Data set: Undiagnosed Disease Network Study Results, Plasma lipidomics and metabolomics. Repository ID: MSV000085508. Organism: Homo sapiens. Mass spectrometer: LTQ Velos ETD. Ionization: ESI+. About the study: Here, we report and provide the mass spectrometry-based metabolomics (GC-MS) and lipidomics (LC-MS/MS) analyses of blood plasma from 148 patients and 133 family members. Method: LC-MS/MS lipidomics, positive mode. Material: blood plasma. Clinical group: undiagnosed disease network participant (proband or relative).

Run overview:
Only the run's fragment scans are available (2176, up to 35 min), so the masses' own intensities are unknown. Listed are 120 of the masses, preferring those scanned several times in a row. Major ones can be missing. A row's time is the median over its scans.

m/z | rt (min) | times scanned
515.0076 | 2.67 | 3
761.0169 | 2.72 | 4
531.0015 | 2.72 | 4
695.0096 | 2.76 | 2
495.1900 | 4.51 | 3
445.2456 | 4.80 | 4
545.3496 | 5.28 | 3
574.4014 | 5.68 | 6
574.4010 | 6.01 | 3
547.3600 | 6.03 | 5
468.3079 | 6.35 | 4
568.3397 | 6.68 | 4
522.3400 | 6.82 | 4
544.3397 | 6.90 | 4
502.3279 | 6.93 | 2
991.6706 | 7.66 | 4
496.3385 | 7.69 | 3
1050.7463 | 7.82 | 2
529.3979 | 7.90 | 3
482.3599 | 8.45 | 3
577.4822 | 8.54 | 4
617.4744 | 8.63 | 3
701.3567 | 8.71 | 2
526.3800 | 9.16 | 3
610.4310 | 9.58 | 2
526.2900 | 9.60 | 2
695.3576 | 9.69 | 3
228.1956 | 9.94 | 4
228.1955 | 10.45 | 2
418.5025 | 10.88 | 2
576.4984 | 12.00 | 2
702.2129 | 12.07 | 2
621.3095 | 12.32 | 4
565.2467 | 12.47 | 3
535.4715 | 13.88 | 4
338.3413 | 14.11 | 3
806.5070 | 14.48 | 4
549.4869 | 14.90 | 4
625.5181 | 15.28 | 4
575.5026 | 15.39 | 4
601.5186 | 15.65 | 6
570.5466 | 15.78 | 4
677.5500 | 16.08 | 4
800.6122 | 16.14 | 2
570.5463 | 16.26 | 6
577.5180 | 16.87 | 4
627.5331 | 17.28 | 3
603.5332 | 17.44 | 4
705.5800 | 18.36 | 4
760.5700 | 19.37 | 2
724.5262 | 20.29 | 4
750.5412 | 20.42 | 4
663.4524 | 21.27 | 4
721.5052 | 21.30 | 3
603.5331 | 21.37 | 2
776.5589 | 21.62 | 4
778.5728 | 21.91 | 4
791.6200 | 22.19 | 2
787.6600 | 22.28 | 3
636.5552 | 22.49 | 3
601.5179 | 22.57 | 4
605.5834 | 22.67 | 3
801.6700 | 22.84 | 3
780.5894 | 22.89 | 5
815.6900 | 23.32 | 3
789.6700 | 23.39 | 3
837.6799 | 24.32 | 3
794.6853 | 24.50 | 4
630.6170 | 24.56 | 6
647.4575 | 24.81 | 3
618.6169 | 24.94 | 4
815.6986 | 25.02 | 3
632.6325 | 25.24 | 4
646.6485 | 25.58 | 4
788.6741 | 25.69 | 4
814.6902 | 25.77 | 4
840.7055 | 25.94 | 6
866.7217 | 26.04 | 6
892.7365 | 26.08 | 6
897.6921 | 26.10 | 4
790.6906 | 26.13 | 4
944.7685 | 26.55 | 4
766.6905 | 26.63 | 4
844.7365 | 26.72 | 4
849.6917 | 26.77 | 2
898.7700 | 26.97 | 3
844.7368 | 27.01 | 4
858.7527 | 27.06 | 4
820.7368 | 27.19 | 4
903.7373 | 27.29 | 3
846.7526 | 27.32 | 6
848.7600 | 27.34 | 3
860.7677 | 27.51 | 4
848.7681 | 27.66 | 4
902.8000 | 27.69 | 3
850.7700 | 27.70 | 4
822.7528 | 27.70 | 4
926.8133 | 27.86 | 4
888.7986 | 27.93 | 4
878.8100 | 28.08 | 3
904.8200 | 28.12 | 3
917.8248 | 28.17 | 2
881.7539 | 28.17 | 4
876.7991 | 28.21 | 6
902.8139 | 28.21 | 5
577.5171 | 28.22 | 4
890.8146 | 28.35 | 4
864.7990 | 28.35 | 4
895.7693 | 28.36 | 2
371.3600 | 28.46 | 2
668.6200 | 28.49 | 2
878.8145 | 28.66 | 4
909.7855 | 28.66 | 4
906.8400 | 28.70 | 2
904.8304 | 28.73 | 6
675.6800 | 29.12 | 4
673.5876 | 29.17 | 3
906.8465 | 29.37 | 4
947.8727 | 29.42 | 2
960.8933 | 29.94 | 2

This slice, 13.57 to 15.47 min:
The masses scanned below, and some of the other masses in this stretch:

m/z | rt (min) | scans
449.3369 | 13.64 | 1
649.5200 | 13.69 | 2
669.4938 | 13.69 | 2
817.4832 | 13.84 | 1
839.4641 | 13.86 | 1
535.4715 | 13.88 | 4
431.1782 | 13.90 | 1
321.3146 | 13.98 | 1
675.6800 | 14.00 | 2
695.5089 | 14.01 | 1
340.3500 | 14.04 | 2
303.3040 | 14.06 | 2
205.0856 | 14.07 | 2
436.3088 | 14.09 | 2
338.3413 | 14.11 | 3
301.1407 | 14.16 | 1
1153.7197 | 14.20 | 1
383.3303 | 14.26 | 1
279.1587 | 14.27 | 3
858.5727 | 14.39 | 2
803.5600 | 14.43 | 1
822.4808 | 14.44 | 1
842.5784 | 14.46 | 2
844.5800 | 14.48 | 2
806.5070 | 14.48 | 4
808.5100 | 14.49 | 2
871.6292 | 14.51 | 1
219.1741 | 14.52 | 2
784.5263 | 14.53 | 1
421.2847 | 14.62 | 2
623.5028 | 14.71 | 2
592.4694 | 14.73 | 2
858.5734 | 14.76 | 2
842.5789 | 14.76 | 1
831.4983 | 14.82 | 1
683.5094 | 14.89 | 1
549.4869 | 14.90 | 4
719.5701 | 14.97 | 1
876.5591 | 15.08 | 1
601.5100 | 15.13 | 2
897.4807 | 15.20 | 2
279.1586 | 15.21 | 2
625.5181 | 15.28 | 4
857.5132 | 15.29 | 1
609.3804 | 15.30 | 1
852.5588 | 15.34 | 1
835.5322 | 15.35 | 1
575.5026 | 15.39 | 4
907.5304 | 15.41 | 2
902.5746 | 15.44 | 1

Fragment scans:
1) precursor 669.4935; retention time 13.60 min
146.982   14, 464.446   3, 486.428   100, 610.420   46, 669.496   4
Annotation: A weak lead: SM 30:1;O2, C35H71N2O6P, [M+Na]+.
Peaks:
- 146.982 = C2H5NaO4P+
- 486.428 = C30H57NNaO2+
- 610.420 = C32H62NNaO6P+ loss of C3H9N
- 669.496 = C35H71N2NaO6P+ precursor

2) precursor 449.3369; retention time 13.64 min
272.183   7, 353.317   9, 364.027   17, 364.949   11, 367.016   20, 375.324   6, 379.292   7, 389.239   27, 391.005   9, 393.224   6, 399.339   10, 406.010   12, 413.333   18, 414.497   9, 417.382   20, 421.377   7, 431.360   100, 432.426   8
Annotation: Best ion formula, uncertain: C26H45N2O4+. This scan alone may not settle the call. Much of the strong signal is not assigned to this ion.

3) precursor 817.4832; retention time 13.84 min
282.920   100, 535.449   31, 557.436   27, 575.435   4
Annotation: Best ion formula, uncertain: C40H75NaO13P+. This scan alone may not settle the call. Much of the strong signal is not assigned to this ion.

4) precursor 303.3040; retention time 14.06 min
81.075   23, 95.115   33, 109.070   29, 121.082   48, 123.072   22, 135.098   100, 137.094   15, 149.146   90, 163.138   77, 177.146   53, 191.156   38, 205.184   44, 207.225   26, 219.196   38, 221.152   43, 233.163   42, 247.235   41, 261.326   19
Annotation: Ion formula C22H39+; adduct and structure open. This scan alone may not settle the call. Much of the strong signal is not assigned to this ion.

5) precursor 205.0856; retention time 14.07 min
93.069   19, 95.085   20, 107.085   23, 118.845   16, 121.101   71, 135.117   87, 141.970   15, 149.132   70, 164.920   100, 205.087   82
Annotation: Ion formula C12H13O3+; adduct and structure open. This scan alone may not settle the call.

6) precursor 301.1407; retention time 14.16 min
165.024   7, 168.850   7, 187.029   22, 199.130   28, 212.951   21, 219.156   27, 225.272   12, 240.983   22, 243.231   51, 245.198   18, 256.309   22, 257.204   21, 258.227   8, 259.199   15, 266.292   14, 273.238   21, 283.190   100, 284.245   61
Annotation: Best ion formula, uncertain: C16H22NaO4+. This scan alone may not settle the call. Much of the strong signal is not assigned to this ion.

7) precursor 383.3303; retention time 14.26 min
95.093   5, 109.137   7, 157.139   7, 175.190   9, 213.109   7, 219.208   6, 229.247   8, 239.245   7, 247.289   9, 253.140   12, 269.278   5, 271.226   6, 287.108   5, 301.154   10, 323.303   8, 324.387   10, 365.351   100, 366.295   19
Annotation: Best ion formula, uncertain: C27H43O+. This scan alone may not settle the call.

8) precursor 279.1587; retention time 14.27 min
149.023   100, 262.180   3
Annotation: Likely formula C16H22O4 ([M+H]+, ion C16H23O4+). Likely class: Benzene and substituted derivatives. This scan alone may not settle the call.
Peaks:
- 149.023 = C8H5O3+
Structure candidates for C16H22O4 [M+H]+, most likely first:
- Dibutyl phthalate, CCCCOC(=O)c1ccccc1C(=O)OCCCC (16%)
- Diisobutyl phthalate, CC(C)COC(=O)c1ccccc1C(=O)OCC(C)C (6%)
- Octyl hydrogen phthalate, CCCCCCCCOC(=O)c1ccccc1C(=O)O (5%)
- other (73%)

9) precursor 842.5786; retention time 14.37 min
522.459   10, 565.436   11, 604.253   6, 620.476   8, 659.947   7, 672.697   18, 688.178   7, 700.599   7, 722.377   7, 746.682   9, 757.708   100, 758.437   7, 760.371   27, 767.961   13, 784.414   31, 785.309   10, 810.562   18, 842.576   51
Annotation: Best ion formula, uncertain: C50H76N5O6+. Another ion of the same compound would help confirm this. Much of the strong signal is not assigned to this ion.

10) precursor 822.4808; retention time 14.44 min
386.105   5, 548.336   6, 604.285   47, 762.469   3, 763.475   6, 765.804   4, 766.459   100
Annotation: [M+K]+ of C48H69N3O6; a weak lead is Irganox 3114, CC(C)(C)c1cc(Cn2c(=O)n(Cc3cc(C(C)(C)C)c(O)c(C(C)(C)C)c3)c(=O)n(Cc3cc(C(C)(C)C)c(O)c(C(C)(C)C)c3)c2=O)cc(C(C)(C)C)c1O or something close to it. Another ion of the same compound would help confirm this.
Peaks:
- 386.105 = C24H17KN3+
- 766.459 = C47H67KO6+•

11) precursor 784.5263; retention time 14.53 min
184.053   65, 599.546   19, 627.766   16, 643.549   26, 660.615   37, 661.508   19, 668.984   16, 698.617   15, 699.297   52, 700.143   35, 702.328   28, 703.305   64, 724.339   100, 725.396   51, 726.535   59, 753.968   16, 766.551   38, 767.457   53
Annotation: Best ion formula, uncertain: C46H75NO7P+. This scan alone may not settle the call. Much of the strong signal is not assigned to this ion.

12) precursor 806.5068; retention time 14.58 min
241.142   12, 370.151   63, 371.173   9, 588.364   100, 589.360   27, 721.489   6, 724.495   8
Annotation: Elutes with scan 10, and together they fit one molecule, C48H69N3O6, as [M+K]+ there and [M+Na]+ here. That would make the ion C48H69N3NaO6+.
Peaks:
- 241.142 = C11H19N3O3+•
- 371.173 = C22H24N2NaO2+
- 588.364 = C35H51NNaO5+
- 589.360 = C34H50N2NaO5+
- 721.489 = C45H66N2NaO4+ loss of C3H3NO2
- 724.495 = C47H66NO5+ loss of CH3N2NaO

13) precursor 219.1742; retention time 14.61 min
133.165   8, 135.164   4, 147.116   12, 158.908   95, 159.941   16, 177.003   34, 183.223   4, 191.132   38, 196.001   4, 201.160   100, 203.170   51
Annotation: Best ion formula, uncertain: C15H23O+. This scan alone may not settle the call. Much of the strong signal is not assigned to this ion.

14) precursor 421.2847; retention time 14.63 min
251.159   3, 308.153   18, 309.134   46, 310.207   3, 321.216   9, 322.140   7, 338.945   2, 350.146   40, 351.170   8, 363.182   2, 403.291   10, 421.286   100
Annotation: Ion formula C27H37N2O2+; adduct and structure open. This scan alone may not settle the call.

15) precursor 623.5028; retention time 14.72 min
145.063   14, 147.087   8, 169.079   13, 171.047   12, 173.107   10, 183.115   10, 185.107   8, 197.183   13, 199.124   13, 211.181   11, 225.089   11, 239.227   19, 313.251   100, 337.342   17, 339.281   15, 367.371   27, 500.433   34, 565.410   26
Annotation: Ion formula C41H67O4+; adduct and structure open. This scan alone may not settle the call. Much of the strong signal is not assigned to this ion.

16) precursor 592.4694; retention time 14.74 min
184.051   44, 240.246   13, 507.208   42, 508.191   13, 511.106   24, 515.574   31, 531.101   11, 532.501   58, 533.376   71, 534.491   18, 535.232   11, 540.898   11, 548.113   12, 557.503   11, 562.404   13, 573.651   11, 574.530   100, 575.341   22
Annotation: Ion formula C32H67NO6P+; adduct and structure open. This scan alone may not settle the call. Much of the strong signal is not assigned to this ion.

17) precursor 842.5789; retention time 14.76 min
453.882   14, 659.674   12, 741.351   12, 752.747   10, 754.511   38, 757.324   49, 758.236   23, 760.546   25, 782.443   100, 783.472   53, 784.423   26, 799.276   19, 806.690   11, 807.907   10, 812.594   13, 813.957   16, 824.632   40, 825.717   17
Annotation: Best ion formula, uncertain: C50H76N5O6+. Another ion of the same compound would help confirm this. Much of the strong signal is not assigned to this ion.

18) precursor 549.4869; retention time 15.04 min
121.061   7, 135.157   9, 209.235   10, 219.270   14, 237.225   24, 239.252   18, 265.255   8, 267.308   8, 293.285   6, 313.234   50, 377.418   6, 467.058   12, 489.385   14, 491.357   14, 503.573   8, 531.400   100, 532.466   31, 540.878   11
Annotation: Ion formula C35H65O4+; adduct and structure open. This scan alone may not settle the call. Much of the strong signal is not assigned to this ion.

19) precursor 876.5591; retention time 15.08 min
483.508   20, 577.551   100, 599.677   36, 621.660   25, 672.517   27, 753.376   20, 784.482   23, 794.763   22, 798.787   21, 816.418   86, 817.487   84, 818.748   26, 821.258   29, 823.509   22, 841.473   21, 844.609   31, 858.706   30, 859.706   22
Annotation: Best ion formula, uncertain: C45H83NO13P+. This scan alone may not settle the call.

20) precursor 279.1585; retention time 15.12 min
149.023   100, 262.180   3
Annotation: Likely formula C16H22O4 ([M+H]+, ion C16H23O4+).
Peaks:
- 149.023 = C8H5O3+
Structure candidates for C16H22O4 [M+H]+, most likely first:
- Dibutyl phthalate, CCCCOC(=O)c1ccccc1C(=O)OCCCC (29%)
- Diisobutyl phthalate, CC(C)COC(=O)c1ccccc1C(=O)OCC(C)C (9%)
- Octyl hydrogen phthalate, CCCCCCCCOC(=O)c1ccccc1C(=O)O (6%)
- other (56%)

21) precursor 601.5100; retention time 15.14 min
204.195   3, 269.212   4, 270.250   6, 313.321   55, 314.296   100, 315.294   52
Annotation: Best ion formula, uncertain: C39H67O4+. What was isolated is the M+2 isotope of that ion.

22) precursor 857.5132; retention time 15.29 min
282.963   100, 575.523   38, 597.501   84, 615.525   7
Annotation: Likely formula C43H79O13P ([M+Na]+, ion C43H79NaO13P+). This scan alone may not settle the call.
Peaks:
- 575.523 = C34H71O6+

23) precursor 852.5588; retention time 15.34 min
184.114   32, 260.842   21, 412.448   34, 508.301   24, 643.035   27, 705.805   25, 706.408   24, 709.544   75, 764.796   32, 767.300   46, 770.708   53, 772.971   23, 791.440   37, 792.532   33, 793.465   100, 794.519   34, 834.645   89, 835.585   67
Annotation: Comes out with scan 22, and the two masses fit one molecule, C43H79O13P, as [M+Na]+ there and [M+NH4]+ here. That would make the ion C43H83NO13P+.

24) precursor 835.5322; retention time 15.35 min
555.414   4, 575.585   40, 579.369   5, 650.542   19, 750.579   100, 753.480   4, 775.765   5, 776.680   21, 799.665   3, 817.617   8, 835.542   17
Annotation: Appears at about the same time as scan 22, and the two masses fit one molecule, C43H79O13P, as [M+Na]+ there and [M+H]+ here. From this scan alone: Best ion formula, uncertain: C48H76NaO10+. This scan alone may not settle the call. Much of the strong signal is not assigned to this ion.

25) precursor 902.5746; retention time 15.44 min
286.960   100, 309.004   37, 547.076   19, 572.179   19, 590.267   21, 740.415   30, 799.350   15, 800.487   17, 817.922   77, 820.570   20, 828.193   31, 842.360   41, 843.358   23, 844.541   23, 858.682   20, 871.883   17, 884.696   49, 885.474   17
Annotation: Ion formula C47H85NO13P+; adduct and structure open. Another ion of the same compound would help confirm this.

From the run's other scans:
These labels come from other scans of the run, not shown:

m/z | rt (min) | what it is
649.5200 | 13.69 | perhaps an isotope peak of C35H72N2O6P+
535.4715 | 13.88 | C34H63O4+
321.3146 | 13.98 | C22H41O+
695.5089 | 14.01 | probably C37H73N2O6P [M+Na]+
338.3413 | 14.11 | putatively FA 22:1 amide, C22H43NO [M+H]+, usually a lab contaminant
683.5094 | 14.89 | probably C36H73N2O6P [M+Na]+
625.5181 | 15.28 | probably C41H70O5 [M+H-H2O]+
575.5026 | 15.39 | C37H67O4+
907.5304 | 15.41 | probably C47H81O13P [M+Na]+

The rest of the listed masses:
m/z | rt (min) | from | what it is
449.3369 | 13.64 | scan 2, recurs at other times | tentatively C26H45N2O4+ (the spectrum may be mixed) (perhaps background, or a peak's tail)
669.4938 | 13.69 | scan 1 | tentatively SM 30:1;O2, C35H71N2O6P [M+Na]+
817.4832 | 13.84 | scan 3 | tentatively C40H75NaO13P+ (the spectrum may be mixed)
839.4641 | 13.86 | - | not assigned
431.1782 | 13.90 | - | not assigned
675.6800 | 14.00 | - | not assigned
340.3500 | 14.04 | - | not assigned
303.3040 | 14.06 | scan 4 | probably C22H39+ (the spectrum may be mixed)
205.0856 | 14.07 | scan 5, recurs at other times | probably C12H13O3+ (perhaps background, or a peak's tail)
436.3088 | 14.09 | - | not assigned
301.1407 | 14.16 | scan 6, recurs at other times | tentatively C16H22NaO4+ (the spectrum may be mixed) (perhaps background, or a peak's tail)
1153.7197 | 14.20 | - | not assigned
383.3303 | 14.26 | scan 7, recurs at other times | tentatively C27H43O+ (perhaps background, or a peak's tail)
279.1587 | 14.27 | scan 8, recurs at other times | probably C16H22O4 [M+H]+ (perhaps background, or a peak's tail)
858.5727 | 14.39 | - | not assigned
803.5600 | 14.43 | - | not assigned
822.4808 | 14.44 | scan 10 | tentatively Irganox 3114 or an isomer, C48H69N3O6 [M+K]+, usually a lab contaminant
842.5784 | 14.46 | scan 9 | tentatively C50H76N5O6+ (the spectrum may be mixed)
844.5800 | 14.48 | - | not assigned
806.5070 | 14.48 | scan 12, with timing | probably [M+Na]+ of the molecule that gives 822.4808 (tentatively Irganox 3114 or an isomer), usually a lab contaminant
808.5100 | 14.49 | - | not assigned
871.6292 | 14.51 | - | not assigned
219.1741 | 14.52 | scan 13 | tentatively C15H23O+ (the spectrum may be mixed)
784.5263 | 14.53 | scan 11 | tentatively C46H75NO7P+ (the spectrum may be mixed)
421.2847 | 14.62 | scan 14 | probably C27H37N2O2+
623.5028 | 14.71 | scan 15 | probably C41H67O4+ (the spectrum may be mixed)
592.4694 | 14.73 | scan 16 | probably C32H67NO6P+ (the spectrum may be mixed)
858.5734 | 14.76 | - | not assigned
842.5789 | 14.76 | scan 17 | tentatively C50H76N5O6+ (the spectrum may be mixed)
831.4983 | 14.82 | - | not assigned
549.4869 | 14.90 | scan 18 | probably C35H65O4+ (the spectrum may be mixed)
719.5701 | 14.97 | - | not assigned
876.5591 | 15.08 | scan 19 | tentatively C45H83NO13P+
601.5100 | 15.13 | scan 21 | perhaps an isotope peak of C39H67O4+
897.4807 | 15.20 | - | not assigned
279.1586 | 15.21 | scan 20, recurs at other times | probably C16H22O4 [M+H]+ (perhaps background, or a peak's tail)
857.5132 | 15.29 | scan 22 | probably C43H79O13P [M+Na]+
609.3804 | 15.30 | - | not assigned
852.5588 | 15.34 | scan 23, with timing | probably [M+NH4]+ of the molecule that gives 857.5132 (C43H79O13P)
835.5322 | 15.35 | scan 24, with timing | tentatively C48H76NaO10+ (the spectrum may be mixed), though it may just be [M+H]+ of the molecule that gives 857.5132 (C43H79O13P)
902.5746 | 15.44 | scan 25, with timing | probably [M+NH4]+ of the molecule that gives 907.5304 (C47H81O13P)

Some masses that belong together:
- At 14.44 min, 2 masses probably come from one molecule, tentatively Irganox 3114 or an isomer (C48H69N3O6), usually a lab contaminant: 822.4808 [M+K]+ and 806.5070 [M+Na]+.
- At 15.29 min, 2 masses probably come from one molecule, C43H79O13P: 857.5132 [M+Na]+ and 852.5588 [M+NH4]+.
- At 15.41 min, 2 masses probably come from one molecule, C47H81O13P: 907.5304 [M+Na]+ and 902.5746 [M+NH4]+.